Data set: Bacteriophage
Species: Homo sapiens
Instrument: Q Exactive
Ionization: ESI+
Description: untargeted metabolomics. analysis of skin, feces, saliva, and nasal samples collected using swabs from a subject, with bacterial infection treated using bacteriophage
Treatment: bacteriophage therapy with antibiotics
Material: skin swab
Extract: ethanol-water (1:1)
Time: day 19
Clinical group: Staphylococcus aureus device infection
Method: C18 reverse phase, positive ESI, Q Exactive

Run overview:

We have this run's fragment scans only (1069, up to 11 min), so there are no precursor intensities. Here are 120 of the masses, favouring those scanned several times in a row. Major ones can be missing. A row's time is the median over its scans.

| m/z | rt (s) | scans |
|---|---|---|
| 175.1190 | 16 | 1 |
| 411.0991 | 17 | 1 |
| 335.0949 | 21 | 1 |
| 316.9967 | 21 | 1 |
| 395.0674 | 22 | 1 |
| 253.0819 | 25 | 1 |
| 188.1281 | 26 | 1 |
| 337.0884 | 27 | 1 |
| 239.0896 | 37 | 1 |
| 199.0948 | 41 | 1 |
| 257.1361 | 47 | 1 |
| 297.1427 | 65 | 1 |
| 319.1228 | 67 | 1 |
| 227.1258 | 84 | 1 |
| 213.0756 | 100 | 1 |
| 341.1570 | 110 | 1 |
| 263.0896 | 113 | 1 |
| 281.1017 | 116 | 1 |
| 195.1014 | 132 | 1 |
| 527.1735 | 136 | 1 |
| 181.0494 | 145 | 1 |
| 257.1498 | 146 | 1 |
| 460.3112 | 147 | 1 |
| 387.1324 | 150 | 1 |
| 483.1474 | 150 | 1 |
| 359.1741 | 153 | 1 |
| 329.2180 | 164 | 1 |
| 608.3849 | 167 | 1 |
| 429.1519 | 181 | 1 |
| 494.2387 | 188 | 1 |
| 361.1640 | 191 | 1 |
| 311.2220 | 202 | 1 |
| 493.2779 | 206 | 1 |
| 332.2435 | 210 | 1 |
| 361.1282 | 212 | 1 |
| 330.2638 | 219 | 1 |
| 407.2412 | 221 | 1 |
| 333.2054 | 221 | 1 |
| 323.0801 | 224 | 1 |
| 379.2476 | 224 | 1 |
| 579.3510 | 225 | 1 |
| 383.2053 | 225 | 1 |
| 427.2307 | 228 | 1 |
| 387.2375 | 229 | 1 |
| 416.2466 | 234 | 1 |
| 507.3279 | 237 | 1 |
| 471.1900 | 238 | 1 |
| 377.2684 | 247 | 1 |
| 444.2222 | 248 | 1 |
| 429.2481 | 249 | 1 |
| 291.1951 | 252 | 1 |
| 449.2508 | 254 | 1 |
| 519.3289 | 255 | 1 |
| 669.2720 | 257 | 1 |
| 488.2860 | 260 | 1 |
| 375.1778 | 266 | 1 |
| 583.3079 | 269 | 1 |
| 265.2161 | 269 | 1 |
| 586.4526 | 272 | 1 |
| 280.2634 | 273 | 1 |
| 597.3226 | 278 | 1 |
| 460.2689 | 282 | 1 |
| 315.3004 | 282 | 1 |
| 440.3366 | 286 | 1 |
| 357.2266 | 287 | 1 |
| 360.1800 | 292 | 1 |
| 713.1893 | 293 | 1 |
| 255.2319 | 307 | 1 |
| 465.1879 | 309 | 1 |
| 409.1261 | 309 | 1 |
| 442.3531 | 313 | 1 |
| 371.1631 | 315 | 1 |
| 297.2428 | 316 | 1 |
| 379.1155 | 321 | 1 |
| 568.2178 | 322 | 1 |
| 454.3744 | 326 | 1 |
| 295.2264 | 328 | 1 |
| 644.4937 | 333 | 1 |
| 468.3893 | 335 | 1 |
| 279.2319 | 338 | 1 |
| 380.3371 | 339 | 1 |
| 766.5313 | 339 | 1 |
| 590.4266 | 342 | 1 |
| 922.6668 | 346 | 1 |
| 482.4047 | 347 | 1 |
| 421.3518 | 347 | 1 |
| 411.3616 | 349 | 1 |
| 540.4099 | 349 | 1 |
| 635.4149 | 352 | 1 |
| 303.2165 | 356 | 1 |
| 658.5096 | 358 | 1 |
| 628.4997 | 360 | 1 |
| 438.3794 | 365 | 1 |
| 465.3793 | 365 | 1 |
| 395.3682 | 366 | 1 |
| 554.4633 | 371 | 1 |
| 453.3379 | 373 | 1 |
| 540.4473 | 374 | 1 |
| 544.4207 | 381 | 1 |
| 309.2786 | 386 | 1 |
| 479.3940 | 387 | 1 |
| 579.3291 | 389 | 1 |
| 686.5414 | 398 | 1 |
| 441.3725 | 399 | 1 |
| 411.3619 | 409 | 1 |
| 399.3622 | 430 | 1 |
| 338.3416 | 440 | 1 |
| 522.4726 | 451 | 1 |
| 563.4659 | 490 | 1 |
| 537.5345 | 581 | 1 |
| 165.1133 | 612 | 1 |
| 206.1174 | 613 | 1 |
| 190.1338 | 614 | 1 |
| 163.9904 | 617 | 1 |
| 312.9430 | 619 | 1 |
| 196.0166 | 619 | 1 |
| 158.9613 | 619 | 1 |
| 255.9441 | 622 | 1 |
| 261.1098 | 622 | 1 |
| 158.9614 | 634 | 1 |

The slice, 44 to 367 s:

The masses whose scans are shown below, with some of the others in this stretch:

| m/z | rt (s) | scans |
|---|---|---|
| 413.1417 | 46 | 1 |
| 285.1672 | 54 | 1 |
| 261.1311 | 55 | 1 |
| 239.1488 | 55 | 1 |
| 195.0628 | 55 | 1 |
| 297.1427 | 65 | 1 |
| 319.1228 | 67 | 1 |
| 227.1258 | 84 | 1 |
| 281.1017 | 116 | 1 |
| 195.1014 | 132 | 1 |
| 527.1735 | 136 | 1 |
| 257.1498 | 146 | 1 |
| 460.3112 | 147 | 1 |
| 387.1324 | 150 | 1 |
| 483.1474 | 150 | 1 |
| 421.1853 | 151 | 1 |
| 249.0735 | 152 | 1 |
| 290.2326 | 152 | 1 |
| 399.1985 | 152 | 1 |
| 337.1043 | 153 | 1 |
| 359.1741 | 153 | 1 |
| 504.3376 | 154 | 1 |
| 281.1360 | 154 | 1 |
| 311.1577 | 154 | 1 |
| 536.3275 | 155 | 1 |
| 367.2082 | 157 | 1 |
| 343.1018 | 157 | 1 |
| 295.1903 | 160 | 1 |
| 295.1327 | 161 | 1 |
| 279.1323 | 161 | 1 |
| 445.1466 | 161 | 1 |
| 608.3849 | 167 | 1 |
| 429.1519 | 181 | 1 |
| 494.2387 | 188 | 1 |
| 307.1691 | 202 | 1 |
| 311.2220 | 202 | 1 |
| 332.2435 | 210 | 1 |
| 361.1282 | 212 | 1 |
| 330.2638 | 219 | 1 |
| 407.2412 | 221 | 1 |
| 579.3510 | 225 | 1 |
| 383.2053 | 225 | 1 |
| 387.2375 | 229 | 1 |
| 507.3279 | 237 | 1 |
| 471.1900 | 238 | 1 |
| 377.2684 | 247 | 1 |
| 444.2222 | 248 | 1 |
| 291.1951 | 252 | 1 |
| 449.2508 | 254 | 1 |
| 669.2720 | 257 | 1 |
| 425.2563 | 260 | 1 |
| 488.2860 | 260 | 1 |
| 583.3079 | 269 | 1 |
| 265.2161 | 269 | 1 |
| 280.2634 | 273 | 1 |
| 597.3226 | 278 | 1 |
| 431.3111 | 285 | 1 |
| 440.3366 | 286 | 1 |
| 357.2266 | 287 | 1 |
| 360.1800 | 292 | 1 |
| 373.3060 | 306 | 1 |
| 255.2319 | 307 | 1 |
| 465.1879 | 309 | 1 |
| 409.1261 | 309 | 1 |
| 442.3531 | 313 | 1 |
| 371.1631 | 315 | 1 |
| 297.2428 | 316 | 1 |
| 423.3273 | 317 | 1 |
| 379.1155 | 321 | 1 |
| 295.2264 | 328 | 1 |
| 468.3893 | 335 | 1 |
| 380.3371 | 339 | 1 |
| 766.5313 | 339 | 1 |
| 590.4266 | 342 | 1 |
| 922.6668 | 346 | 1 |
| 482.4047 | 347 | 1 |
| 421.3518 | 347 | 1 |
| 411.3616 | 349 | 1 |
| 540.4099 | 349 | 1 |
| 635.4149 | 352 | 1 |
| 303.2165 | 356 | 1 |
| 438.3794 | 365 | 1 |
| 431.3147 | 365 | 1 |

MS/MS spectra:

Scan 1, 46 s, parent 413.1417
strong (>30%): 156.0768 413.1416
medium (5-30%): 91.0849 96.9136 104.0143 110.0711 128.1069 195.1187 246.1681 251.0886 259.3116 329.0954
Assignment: The ion is C17H26NaO10+. This scan alone may not settle the call.

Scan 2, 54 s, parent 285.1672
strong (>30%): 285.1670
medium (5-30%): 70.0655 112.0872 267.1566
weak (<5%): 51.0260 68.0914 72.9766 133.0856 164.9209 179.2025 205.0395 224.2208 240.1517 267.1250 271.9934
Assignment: Tentative formulas, best first: C11H21N6O3+ 0.56. Top candidate: [M+H]+ of C11H20N6O3. Under C11H21N6O3+: fragments: 267.1566 C11H19N6O2+, 112.0872 C5H10N3+, 70.0655 C4H8N+. Precursor loses H2O to 267.1566.

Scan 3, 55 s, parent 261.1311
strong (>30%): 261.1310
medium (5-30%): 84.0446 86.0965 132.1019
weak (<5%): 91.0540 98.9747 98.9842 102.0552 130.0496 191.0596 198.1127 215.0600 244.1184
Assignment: Small ions: 132.1019 C6H14NO2+, 86.0965 C5H12N+, 84.0446 C4H6NO+. Often a marker: 86.0965 (leucine or isoleucine immonium), 84.0446 (glutamate or glutamine fragment); isomers are possible.

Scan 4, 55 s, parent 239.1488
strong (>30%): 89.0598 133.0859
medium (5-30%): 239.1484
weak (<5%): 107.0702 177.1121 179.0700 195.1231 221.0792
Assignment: [M+H]+ of C10H22O6, probably pentaethylene glycol, OCCOCCOCCOCCOCCO. Class: Organooxygen compounds.
Chance of each structure for C10H22O6 [M+H]+: pentaethylene glycol, OCCOCCOCCOCCOCCO: 0.89; none of these: 0.11
Peak assignments: 89.0598: C4H9O2+ from *CCOCCO; 133.0859: C6H13O3+ from *CCOCCOCCO; 239.1484: C10H23O6+ precursor

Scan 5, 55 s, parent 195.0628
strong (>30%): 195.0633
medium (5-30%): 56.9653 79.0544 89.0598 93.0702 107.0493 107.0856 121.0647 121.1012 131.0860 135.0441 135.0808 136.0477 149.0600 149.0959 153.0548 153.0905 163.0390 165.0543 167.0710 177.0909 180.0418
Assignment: Ion formula probably C8H12NaO4+.

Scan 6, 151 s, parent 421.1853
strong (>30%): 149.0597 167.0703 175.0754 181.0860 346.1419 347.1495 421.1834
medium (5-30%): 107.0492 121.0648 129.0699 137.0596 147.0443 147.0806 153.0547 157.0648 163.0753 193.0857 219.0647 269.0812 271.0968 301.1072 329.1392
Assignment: Ion C22H29O8+, likely [M+H]+ of C22H28O8; structure open.
Peak assignments: 107.0492: C7H7O+; 121.0648: C8H9O+; 129.0699: C10H9+; 137.0596: C8H9O2+; 147.0443: C9H7O2+; 147.0806: C10H11O+; 149.0597: C9H9O2+; 153.0547: C8H9O3+; 157.0648: C11H9O+; 163.0753: C10H11O2+; 167.0703: C9H11O3+; 175.0754: C11H11O2+; 181.0860: C10H13O3+; 193.0857: C11H13O3+; 219.0647: C12H11O4+; 271.0968: C16H15O4+ (C6H14O4 lost); 301.1072: C17H17O5+ (C5H12O3 lost); 329.1392: C19H21O5+ (C3H8O3 lost); 346.1419: C19H22O6+•; 347.1495: C19H23O6+ (C3H6O2 lost); 421.1834: C22H29O8+ precursor

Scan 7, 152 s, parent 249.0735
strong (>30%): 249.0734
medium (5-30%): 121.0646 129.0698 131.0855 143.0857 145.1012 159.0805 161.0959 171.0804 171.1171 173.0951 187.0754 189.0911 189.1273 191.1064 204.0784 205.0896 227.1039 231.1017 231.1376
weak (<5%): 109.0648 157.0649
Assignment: Ion formula probably C11H14NaO5+. Another ion of the same compound would help confirm this.

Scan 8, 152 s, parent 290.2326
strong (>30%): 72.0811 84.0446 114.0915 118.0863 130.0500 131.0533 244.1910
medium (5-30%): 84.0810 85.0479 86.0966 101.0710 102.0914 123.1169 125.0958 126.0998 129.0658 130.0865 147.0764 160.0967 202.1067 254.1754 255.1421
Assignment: Ion formula probably C15H32NO4+.
Peak assignments: 72.0811: C4H10N+; 84.0446: C4H6NO+; 84.0810: C5H10N+; 86.0966: C5H12N+; 102.0914: C5H12NO+ (C10H20O3 lost); 114.0915: C6H12NO+ (C9H20O3 lost); 118.0863: C5H12NO2+ (C10H20O2 lost); 123.1169: C9H15+; 125.0958: C8H13O+; 130.0500: C5H8NO3+; 130.0865: C6H12NO2+ (C9H20O2 lost); 160.0967: C7H14NO3+ (C8H18O lost); 244.1910: C13H26NO3+ (C2H6O lost)

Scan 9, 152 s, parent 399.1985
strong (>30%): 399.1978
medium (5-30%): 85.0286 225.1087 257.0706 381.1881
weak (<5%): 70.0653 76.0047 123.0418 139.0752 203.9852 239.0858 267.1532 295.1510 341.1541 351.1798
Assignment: Precursor loses H2O to 381.1881. Small ions: 85.0286 C4H5O2+, 70.0653 C4H8N+. Often a marker: 70.0653 (proline immonium); isomers are possible.

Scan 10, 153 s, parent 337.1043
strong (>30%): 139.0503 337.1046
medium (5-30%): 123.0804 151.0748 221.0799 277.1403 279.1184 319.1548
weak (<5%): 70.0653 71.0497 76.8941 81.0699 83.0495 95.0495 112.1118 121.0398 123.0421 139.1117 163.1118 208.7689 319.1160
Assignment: Small ions: 163.1118 C11H15O+, 139.1117 C9H15O+, 139.0503 C6H7N2O2+, 123.0804 C8H11O+, 112.1118 C7H14N+, 95.0495 C6H7O+, 83.0495 C5H7O+, 81.0699 C6H9+, 70.0653 C4H8N+.

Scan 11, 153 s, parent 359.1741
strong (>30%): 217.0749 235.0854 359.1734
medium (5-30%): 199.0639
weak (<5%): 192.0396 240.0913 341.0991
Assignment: Reads as metal adduct ion.

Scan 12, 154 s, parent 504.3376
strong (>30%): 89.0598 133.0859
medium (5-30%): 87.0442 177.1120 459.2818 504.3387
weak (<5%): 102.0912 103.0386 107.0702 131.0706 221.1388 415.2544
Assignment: Tentatively CCOCCOCCOCCOCCOCCOCCOCCOCCOCCOCCO (C22H46O11, [M+NH4]+).
Chance of each structure for C22H46O11 [M+NH4]+: CCOCCOCCOCCOCCOCCOCCOCCOCCOCCOCCO: 0.64; OCCOCCOCCOCCOCCCCOCCOCCOCCOCCOCCO: 0.03; none of these: 0.33
Peak assignments: 87.0442: C4H7O2+; 89.0598: C4H9O2+; 133.0859: C6H13O3+; 177.1120: C8H17O4+; 504.3387: C22H50NO11+ precursor

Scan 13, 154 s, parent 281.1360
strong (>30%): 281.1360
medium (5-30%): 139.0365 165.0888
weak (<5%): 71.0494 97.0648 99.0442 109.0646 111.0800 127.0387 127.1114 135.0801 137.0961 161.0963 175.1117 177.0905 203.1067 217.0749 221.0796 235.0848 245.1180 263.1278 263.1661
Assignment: Ion formula probably C13H22NaO5+.
Peak assignments: 71.0494: C4H7O+; 97.0648: C6H9O+ (C7H13NaO4 lost); 99.0442: C5H7O2+ (C8H15NaO3 lost); 109.0646: C7H9O+ (C6H13NaO4 lost); 111.0800: C7H11O+ (C6H11NaO4 lost); 127.0387: C6H7O3+ (C7H15NaO2 lost); 127.1114: C8H15O+ (C5H7NaO4 lost); 135.0801: C9H11O+; 137.0961: C9H13O+ (C4H9NaO4 lost); 139.0365: C5H8NaO3+ (C8H14O2 lost); 161.0963: C11H13O+; 165.0888: C8H14NaO2+ (C5H8O3 lost); 175.1117: C12H15O+; 177.0905: C11H13O2+; 203.1067: C13H15O2+; 281.1360: C13H22NaO5+ precursor

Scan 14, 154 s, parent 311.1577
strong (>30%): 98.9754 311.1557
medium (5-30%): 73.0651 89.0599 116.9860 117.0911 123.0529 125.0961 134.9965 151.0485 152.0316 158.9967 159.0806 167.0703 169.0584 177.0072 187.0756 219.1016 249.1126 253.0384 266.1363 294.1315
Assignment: Precursor loses NH3 to 294.1315, CH3NO to 266.1363. Small ions: 125.0961 C8H13O+, 117.0911 C6H13O2+, 89.0599 C4H9O2+, 73.0651 C4H9O+. Often a marker: 89.0599 (polyethylene glycol unit); isomers are possible.

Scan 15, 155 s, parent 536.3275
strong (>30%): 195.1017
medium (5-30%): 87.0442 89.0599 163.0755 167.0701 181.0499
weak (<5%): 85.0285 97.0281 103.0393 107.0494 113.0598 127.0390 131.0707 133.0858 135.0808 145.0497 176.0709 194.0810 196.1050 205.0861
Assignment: Ion C22H50NO13+, likely [M+NH4]+ of C22H46O13; structure open. This scan alone may not settle the call.
Peak assignments: 87.0442: C4H7O2+; 89.0599: C4H9O2+; 107.0494: C7H7O+; 127.0390: C6H7O3+; 145.0497: C6H9O4+; 163.0755: C10H11O2+; 167.0701: C9H11O3+; 181.0499: C9H9O4+; 195.1017: C11H15O3+

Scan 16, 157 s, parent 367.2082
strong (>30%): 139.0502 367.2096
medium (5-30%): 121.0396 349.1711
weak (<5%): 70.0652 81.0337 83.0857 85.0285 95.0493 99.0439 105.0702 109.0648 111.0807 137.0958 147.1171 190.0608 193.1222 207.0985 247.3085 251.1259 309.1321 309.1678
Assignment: Ion formula probably C18H32NaO6+. This scan alone may not settle the call.

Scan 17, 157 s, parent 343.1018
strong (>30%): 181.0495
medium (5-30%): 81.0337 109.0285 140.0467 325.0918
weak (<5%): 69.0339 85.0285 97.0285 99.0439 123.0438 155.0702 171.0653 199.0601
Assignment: [M+H-H2O]+ of C15H20O10; a weak lead is COc1cc(C(=O)OCC2OC(O)C(O)C(O)C2O)cc(OC)c1O or something close to it. Class: Tannins.
Peak assignments: 69.0339: C4H5O+; 81.0337: C5H5O+; 85.0285: C4H5O2+; 109.0285: C6H5O2+; 155.0702: C8H11O3+ (C7H8O6 lost); 181.0495: C9H9O4+ (C6H10O5 lost); 325.0918: C15H17O8+ (H2O lost)

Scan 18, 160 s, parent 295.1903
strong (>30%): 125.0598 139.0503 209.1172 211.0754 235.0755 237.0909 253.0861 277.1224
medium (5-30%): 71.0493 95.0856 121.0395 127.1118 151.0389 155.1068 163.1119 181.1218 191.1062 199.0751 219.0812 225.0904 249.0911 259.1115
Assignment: Ion formula probably C17H27O4+. Much of the strong signal is not assigned to this ion.

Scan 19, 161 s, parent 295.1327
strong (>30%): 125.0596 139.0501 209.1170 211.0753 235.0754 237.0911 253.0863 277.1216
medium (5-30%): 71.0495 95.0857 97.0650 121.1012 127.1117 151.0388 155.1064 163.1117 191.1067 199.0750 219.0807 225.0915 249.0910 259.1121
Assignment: The ion is C19H19O3+.
Peak assignments: 71.0495: C4H7O+; 95.0857: C7H11+; 97.0650: C6H9O+ (C13H10O2 lost); 121.1012: C9H13+ (C10H6O3 lost); 125.0596: C7H9O2+ (C12H10O lost); 151.0388: C8H7O3+ (C11H12 lost); 163.1117: C11H15O+ (C8H4O2 lost); 191.1067: C12H15O2+ (C7H4O lost); 199.0750: C13H11O2+ (C6H8O lost); 211.0753: C14H11O2+ (C5H8O lost); 219.0807: C16H11O+ (C3H8O2 lost); 225.0915: C15H13O2+ (C4H6O lost); 235.0754: C16H11O2+ (C3H8O lost); 237.0911: C16H13O2+ (C3H6O lost); 249.0910: C17H13O2+ (C2H6O lost); 253.0863: C16H13O3+ (C3H6 lost); 259.1121: C19H15O+ (2 H2O lost); 277.1216: C19H17O2+ (H2O lost)

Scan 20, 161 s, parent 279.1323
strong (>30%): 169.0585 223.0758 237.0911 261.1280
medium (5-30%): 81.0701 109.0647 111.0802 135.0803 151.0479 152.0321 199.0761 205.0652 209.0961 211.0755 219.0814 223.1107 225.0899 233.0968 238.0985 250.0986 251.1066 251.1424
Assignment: Small ions: 135.0803 C9H11O+, 111.0802 C7H11O+, 109.0647 C7H9O+, 81.0701 C6H9+.

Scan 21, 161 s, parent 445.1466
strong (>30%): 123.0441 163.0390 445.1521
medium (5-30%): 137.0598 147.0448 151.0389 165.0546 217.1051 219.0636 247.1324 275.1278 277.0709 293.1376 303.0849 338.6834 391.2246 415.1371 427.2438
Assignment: Tentative formulas, best first: C21H26NaO9+ 0.69. Top candidate: [M+Na]+ of C21H26O9. Under C21H26NaO9+: fragment formulas: 415.1371 C20H24NaO8+, 303.0849 C14H16NaO6+, 293.1376 C16H21O5+, 277.0709 C14H13O6+, 275.1278 C16H19O4+, 247.1324 C15H19O3+, 219.0636 C10H12NaO4+, 217.1051 C8H18NaO5+, 165.0546 C9H9O3+, 163.0390 C9H7O3+, 151.0389 C8H7O3+, 147.0448 C9H7O2+, 137.0598 C8H9O2+, 123.0441 C7H7O2+. Precursor loses CH2O to 415.1371.

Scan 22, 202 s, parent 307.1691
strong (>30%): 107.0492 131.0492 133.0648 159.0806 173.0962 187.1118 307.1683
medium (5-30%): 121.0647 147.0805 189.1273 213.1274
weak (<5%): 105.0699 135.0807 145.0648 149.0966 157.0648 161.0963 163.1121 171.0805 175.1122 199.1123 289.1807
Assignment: The ion is C21H23O2+.
Peak assignments: 107.0492: C7H7O+; 121.0647: C8H9O+ (C13H14O lost); 131.0492: C9H7O+ (C12H16O lost); 133.0648: C9H9O+ (C12H14O lost); 147.0805: C10H11O+ (C11H12O lost); 159.0806: C11H11O+ (C10H12O lost); 171.0805: C12H11O+ (C9H12O lost); 173.0962: C12H13O+ (C9H10O lost); 187.1118: C13H15O+ (C8H8O lost); 189.1273: C13H17O+ (C8H6O lost); 213.1274: C15H17O+ (C6H6O lost); 307.1683: C21H23O2+ precursor

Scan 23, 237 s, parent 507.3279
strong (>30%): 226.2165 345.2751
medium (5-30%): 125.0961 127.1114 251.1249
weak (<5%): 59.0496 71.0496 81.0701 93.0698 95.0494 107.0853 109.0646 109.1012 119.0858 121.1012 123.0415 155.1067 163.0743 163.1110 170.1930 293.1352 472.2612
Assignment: Precursor loses C6H10O5 to 345.2751. Small ions: 127.1114 C8H15O+, 125.0961 C8H13O+.

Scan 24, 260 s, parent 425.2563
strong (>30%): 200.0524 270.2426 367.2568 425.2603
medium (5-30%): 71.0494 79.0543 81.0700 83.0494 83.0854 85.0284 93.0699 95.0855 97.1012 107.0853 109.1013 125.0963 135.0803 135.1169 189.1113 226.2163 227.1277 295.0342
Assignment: Small ions: 135.1169 C10H15+, 135.0803 C9H11O+, 125.0963 C8H13O+, 109.1013 C8H13+, 107.0853 C8H11+, 97.1012 C7H13+, 95.0855 C7H11+, 93.0699 C7H9+, 85.0284 C4H5O2+, 83.0854 C6H11+, 83.0494 C5H7O+, 81.0700 C6H9+, 79.0543 C6H7+, 71.0494 C4H7O+.

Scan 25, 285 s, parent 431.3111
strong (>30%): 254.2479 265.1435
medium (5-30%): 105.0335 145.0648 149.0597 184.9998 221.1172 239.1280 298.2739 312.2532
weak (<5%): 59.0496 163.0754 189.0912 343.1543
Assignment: [M+H]+ of C22H42N2O6; a weak lead is CCCCCCCCCCCCCC(=O)N(CCO)CCN(CC(=O)O)CC(=O)O or something close to it. This scan alone may not settle the call.
Peak assignments: 105.0335: C7H5O+; 145.0648: C10H9O+; 149.0597: C9H9O2+; 221.1172: C13H17O3+; 254.2479: C16H32NO+ (C6H11NO5 lost); 298.2739: C18H36NO2+ (C4H7NO4 lost); 312.2532: C18H34NO3+ (C4H9NO3 lost)

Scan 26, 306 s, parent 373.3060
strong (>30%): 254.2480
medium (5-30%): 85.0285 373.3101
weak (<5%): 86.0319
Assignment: [M+H]+ of C20H40N2O4; a weak lead is CCCCCCCCCCCCCC(=O)NCCN(CCO)CC(=O)O or something close to it.
Peak assignments: 85.0285: C4H5O2+; 254.2480: C16H32NO+ (C4H9NO3 lost); 373.3101: C20H41N2O4+ precursor

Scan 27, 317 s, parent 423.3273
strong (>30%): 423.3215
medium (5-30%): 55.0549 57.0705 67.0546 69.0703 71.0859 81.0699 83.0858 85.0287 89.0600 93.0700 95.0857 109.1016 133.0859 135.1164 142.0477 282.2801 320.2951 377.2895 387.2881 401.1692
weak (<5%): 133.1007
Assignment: Small ions: 135.1164 C10H15+, 133.1007 C10H13+, 133.0859 C6H13O3+, 109.1016 C8H13+, 95.0857 C7H11+, 93.0700 C7H9+, 89.0600 C4H9O2+, 85.0287 C4H5O2+, 83.0858 C6H11+, 81.0699 C6H9+, 71.0859 C5H11+, 69.0703 C5H9+, 67.0546 C5H7+. Often a marker: 133.0859 (polyethylene glycol unit), 89.0600 (polyethylene glycol unit); isomers are possible.

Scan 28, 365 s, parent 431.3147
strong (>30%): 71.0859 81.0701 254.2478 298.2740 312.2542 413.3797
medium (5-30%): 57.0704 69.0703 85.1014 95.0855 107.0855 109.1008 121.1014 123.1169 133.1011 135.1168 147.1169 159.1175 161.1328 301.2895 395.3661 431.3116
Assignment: Ion formula probably C27H43O4+.
Peak assignments: 57.0704: C4H9+; 69.0703: C5H9+; 71.0859: C5H11+; 81.0701: C6H9+; 85.1014: C6H13+; 95.0855: C7H11+; 107.0855: C8H11+; 109.1008: C8H13+; 121.1014: C9H13+; 123.1169: C9H15+; 133.1011: C10H13+; 135.1168: C10H15+; 147.1169: C11H15+; 159.1175: C12H15+; 161.1328: C12H17+; 301.2895: C22H37+ (C5H6O4 lost); 431.3116: C27H43O4+ precursor

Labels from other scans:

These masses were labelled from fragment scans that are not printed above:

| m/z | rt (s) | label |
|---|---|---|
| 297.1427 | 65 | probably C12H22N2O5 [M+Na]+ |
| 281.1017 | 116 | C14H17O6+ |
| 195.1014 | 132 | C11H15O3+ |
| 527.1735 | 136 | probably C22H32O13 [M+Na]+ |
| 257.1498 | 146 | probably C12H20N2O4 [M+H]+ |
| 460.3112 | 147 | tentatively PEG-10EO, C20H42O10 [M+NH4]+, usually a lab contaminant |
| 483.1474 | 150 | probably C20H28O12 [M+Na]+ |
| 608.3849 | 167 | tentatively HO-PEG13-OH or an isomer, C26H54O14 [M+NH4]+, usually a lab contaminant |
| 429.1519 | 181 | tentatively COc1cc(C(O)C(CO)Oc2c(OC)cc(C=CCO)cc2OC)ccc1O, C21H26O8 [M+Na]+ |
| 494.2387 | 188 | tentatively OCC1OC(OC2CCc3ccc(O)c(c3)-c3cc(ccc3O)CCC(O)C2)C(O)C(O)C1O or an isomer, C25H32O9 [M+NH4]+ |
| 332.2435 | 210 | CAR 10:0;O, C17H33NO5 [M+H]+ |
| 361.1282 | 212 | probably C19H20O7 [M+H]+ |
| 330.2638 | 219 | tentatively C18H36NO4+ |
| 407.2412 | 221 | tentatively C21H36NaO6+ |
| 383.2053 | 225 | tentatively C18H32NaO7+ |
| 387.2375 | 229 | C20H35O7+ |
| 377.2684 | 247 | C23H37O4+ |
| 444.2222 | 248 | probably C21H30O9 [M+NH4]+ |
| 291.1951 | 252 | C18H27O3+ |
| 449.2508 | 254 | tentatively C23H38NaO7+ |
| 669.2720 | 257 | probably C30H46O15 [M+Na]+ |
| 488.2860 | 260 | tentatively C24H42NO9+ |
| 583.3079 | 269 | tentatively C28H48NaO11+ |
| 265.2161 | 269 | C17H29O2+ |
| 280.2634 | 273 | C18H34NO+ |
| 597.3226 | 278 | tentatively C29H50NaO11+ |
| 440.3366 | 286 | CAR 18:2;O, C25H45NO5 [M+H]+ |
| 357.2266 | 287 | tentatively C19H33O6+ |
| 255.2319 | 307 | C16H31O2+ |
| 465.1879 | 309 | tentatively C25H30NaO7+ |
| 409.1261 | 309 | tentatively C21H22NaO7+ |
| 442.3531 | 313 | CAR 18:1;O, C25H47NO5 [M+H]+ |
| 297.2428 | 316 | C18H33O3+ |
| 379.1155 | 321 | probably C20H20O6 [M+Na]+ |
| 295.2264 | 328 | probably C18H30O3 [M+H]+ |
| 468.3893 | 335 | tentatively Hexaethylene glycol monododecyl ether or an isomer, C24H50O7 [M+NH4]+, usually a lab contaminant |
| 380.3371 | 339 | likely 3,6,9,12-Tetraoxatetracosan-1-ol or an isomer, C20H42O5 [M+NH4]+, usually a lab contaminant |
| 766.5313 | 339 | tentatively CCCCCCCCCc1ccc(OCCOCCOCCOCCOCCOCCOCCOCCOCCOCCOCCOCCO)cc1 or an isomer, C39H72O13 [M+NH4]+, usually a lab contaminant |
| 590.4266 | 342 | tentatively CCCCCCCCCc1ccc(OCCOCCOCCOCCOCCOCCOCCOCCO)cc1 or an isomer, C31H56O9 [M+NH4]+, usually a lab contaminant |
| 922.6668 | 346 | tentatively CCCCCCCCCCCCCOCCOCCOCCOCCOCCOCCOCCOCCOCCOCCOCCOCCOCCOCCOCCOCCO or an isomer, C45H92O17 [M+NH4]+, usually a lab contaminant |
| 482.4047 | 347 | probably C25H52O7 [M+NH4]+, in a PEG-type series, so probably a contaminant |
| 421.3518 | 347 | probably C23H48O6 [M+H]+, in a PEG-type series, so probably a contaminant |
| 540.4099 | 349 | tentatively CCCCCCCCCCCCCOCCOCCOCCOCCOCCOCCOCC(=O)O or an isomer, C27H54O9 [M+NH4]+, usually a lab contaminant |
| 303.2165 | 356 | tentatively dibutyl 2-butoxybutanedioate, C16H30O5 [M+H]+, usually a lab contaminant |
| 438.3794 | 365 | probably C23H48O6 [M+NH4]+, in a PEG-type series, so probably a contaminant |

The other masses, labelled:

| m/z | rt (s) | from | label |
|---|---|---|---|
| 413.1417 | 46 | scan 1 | probably C17H26NaO10+ |
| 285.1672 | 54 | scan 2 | unknown |
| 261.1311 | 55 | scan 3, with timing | probably [M+Na]+ of the molecule that gives 239.1488 (likely pentaethylene glycol), usually a lab contaminant |
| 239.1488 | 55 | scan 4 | likely pentaethylene glycol, C10H22O6 [M+H]+, usually a lab contaminant |
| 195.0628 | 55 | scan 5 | tentatively C8H12NaO4+ |
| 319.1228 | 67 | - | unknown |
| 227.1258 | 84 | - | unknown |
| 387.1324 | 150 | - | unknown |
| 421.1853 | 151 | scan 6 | probably C22H28O8 [M+H]+ |
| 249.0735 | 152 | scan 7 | tentatively C11H14NaO5+ |
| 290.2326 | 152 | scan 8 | tentatively C15H32NO4+ |
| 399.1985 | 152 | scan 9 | unknown |
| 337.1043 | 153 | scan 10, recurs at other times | unknown (perhaps background, or a peak's tail) |
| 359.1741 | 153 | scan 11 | probably a metal adduct ion |
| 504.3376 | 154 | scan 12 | tentatively CCOCCOCCOCCOCCOCCOCCOCCOCCOCCOCCO, C22H46O11 [M+NH4]+, usually a lab contaminant |
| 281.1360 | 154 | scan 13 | tentatively C13H22NaO5+ |
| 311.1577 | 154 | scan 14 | unknown |
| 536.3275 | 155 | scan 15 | probably C22H46O13 [M+NH4]+ |
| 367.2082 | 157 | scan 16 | tentatively C18H32NaO6+ |
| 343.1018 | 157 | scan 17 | tentatively COc1cc(C(=O)OCC2OC(O)C(O)C(O)C2O)cc(OC)c1O or an isomer, C15H20O10 [M+H-H2O]+ |
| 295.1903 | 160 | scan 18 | tentatively C17H27O4+ (the spectrum may be mixed) |
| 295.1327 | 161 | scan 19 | C19H19O3+ |
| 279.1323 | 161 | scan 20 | unknown |
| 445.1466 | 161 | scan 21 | unknown |
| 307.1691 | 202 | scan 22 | C21H23O2+ |
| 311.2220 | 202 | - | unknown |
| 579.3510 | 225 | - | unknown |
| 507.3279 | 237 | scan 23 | unknown |
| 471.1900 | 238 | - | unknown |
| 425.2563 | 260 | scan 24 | unknown |
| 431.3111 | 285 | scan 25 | tentatively CCCCCCCCCCCCCC(=O)N(CCO)CCN(CC(=O)O)CC(=O)O or an isomer, C22H42N2O6 [M+H]+, usually a lab contaminant |
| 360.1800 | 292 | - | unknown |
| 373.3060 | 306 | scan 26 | tentatively CCCCCCCCCCCCCC(=O)NCCN(CCO)CC(=O)O or an isomer, C20H40N2O4 [M+H]+, usually a lab contaminant |
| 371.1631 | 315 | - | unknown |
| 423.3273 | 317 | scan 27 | unknown |
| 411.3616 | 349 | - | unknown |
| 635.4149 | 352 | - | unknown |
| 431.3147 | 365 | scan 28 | tentatively C27H43O4+ |

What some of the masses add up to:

- At 55 s, 2 masses probably come from one molecule, likely pentaethylene glycol (C10H22O6), usually a lab contaminant: 239.1488 [M+H]+ and 261.1311 [M+Na]+.